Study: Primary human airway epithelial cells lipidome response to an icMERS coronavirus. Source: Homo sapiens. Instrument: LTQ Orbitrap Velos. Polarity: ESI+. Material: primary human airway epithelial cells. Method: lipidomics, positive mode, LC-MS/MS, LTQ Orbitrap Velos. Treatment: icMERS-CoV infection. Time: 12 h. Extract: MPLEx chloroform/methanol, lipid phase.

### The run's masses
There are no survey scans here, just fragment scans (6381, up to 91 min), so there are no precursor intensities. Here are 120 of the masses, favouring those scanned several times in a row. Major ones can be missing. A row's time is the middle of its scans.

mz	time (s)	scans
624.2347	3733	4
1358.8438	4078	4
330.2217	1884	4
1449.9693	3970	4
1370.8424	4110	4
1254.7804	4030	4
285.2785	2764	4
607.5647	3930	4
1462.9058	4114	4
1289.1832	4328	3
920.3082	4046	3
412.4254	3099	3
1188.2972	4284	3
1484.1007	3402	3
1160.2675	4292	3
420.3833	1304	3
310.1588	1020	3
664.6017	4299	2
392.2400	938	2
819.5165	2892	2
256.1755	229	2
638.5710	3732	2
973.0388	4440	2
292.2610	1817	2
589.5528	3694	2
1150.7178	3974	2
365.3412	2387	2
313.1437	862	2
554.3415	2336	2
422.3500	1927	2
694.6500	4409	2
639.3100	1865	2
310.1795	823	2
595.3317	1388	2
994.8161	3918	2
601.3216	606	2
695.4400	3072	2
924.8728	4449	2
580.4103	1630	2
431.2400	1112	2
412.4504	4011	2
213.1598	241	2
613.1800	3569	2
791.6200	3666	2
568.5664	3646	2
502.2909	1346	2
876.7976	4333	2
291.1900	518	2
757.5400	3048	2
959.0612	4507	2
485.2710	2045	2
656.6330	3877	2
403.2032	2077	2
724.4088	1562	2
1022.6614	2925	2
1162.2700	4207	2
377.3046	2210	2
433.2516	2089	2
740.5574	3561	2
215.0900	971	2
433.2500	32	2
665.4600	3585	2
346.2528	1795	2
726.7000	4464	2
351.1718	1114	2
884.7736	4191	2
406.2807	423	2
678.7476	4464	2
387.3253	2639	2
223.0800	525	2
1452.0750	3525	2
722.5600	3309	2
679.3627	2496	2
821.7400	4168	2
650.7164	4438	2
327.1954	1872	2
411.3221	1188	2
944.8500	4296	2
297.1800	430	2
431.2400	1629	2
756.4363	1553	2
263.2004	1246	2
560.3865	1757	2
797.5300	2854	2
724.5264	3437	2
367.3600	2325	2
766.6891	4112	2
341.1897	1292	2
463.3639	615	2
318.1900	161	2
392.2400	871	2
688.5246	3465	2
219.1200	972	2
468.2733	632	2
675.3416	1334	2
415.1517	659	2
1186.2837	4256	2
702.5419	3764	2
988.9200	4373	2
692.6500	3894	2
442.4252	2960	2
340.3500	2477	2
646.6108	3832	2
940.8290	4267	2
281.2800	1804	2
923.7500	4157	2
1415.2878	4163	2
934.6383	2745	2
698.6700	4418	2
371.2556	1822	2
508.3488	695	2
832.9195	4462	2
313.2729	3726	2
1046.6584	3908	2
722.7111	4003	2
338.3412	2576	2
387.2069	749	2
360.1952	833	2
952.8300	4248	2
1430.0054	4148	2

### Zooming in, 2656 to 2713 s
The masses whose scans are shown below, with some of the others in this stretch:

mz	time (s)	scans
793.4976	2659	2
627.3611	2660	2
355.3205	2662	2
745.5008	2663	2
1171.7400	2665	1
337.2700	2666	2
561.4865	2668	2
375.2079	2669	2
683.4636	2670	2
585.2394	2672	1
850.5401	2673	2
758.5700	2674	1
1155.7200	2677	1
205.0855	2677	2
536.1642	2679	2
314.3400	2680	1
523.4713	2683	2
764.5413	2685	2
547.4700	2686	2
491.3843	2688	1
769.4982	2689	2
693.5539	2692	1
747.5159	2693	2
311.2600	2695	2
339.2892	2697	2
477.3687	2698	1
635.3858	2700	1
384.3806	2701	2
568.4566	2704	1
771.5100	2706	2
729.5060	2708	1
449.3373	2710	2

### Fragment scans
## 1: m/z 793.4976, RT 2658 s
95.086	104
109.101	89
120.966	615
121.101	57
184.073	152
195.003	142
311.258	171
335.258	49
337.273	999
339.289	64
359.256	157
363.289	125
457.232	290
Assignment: Tentative composition C42H75NaO10P+.

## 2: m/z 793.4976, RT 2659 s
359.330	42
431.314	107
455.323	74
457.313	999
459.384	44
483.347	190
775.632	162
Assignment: Tentative composition C42H75NaO10P+. This ion alone may not settle the call. Confidence 0.55.

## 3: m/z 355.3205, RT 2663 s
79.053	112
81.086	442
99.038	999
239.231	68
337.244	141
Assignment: Composition C22H43O3+; not identified further. This scan alone may not settle the call. Much of the strong signal is not assigned to this ion.

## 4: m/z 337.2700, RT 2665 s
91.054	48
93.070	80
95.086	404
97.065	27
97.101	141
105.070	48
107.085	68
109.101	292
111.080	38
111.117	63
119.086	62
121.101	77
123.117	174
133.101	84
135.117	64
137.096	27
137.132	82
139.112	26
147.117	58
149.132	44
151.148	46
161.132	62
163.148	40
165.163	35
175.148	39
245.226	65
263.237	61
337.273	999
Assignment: Fragments with one fitting formula: 133.101 C10H13+, 123.117 C9H15+, 109.101 C8H13+, 97.101 C7H13+, 95.086 C7H11+. No formula scored well. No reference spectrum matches.

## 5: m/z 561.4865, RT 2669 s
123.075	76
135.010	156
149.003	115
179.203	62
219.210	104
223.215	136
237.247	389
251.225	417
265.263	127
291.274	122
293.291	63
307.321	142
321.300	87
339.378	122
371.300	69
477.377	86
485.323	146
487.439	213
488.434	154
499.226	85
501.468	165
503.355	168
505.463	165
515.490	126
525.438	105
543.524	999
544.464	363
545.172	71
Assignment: Neutral losses: C2H4O2 to 501.468. Composition C36H65O4+; not identified further. This scan alone may not settle the call.

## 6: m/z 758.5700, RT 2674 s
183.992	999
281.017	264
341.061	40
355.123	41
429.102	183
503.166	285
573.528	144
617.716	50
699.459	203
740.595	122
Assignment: Tentatively the lipid PC 34:2 (C42H80NO8P, [M+H]+). Confidence 0.56.

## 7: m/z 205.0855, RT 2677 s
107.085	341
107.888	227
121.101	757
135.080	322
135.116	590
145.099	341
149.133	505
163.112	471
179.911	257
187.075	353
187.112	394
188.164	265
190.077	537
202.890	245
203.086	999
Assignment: Neutral losses: H2O to 187.075. Tentative composition C12H13O3+. This spectrum alone may not be enough to confirm it.

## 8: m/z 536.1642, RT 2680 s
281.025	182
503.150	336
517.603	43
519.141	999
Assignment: Likely siloxane background ion. This scan alone may not settle the call. Confidence 0.93.

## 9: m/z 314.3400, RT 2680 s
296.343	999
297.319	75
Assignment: Tentative composition C20H44NO+. This scan alone may not settle the call.

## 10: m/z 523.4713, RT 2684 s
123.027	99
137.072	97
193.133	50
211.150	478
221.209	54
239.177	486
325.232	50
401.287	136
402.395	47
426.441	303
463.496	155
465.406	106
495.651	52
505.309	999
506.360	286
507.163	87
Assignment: Composition C33H63O4+; not identified further. This scan alone may not settle the call.

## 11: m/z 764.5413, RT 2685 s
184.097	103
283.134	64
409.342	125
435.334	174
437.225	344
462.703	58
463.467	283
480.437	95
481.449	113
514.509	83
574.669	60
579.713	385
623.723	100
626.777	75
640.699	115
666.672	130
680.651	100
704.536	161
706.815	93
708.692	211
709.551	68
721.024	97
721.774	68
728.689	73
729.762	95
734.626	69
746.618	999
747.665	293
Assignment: Tentative composition C40H79NO10P+.

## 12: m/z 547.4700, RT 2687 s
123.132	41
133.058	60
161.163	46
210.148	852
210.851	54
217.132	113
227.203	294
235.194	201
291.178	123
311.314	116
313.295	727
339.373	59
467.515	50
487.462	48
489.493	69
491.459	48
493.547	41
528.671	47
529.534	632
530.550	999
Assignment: Composition C35H63O4+; not identified further. This scan alone may not settle the call. Much of the strong signal is not assigned to this ion.

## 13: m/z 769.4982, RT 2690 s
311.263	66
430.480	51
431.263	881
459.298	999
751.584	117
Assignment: Tentative composition C40H75NaO10P+.

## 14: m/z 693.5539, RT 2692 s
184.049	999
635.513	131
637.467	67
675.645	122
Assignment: Formula candidates: C44H73N2O4+ 0.09. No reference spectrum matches.

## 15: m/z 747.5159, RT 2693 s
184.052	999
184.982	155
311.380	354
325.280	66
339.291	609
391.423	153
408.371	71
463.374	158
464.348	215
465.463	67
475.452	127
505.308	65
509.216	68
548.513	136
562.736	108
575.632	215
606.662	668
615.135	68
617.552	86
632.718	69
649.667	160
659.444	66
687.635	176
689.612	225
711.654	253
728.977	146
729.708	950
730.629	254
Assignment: Tentative composition C40H76O10P+.

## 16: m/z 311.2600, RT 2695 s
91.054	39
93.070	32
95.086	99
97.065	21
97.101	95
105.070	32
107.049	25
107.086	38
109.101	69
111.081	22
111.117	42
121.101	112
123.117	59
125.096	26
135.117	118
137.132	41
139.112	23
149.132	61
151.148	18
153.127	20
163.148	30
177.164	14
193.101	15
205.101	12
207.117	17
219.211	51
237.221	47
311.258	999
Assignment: Composition C19H35O3+; not identified further. Confidence 1.00.

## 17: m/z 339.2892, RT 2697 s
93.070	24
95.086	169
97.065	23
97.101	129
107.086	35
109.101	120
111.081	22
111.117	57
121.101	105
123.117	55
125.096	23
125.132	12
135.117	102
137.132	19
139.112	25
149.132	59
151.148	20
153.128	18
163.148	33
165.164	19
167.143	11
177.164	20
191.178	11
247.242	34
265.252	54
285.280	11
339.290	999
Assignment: Composition C21H39O3+; not identified further. Confidence 1.00.

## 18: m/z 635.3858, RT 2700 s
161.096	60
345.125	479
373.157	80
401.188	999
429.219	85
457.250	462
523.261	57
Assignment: Formula candidates: C39H56O5P+ 0.28. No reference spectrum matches.

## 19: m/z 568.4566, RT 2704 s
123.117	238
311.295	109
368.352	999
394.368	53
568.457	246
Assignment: Likely formula C33H61NO6 ([M+H]+, ion C33H62NO6+). Confidence 0.83.
Chance of each structure for C33H61NO6 [M+H]+:
- CCCCCCCCCCCCCCCCCC(=O)OCCN1C(C)(C)CC(OC(=O)CCC(=O)O)CC1(C)C (in silico) 21%
- something else 79%

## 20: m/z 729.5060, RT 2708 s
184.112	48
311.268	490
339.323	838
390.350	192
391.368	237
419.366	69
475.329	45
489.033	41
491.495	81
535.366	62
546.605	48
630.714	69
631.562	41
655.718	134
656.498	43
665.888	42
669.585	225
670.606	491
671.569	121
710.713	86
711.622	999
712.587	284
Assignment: Tentative composition C40H74O9P+. This scan alone may not settle the call. Much of the strong signal is not assigned to this ion.

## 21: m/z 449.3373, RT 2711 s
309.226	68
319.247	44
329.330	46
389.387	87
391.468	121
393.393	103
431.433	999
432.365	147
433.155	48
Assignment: Tentative composition C26H45N2O4+. This scan alone may not settle the call. Much of the strong signal is not assigned to this ion.

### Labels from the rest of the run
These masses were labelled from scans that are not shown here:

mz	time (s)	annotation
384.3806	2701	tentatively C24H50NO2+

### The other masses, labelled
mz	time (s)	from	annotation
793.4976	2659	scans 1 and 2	tentatively C42H75NaO10P+
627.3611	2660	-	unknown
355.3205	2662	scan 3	probably C22H43O3+ (the spectrum may be mixed)
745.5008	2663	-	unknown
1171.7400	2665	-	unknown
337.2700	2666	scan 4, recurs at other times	unknown (perhaps background, or a peak's tail)
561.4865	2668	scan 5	probably C36H65O4+
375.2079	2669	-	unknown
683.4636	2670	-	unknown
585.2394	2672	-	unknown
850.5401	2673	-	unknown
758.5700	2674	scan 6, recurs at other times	tentatively PC 34:2, C42H80NO8P [M+H]+ (perhaps background, or a peak's tail)
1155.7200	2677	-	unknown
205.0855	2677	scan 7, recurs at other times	tentatively C12H13O3+ (perhaps background, or a peak's tail)
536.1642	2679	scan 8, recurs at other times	probably a siloxane background ion (perhaps background, or a peak's tail)
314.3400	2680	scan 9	tentatively C20H44NO+
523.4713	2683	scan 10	probably C33H63O4+
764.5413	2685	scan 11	tentatively C40H79NO10P+
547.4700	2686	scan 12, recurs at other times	probably C35H63O4+ (the spectrum may be mixed) (perhaps background, or a peak's tail)
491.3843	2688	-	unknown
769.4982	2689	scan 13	tentatively C40H75NaO10P+
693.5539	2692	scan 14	unknown
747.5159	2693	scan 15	tentatively C40H76O10P+
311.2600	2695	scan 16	C19H35O3+
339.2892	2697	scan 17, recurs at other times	C21H39O3+ (perhaps background, or a peak's tail)
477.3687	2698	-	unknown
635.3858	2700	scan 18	unknown
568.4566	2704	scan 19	probably C33H61NO6 [M+H]+
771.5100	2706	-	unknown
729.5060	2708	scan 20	tentatively C40H74O9P+ (the spectrum may be mixed)
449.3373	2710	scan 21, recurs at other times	tentatively C26H45N2O4+ (the spectrum may be mixed) (perhaps background, or a peak's tail)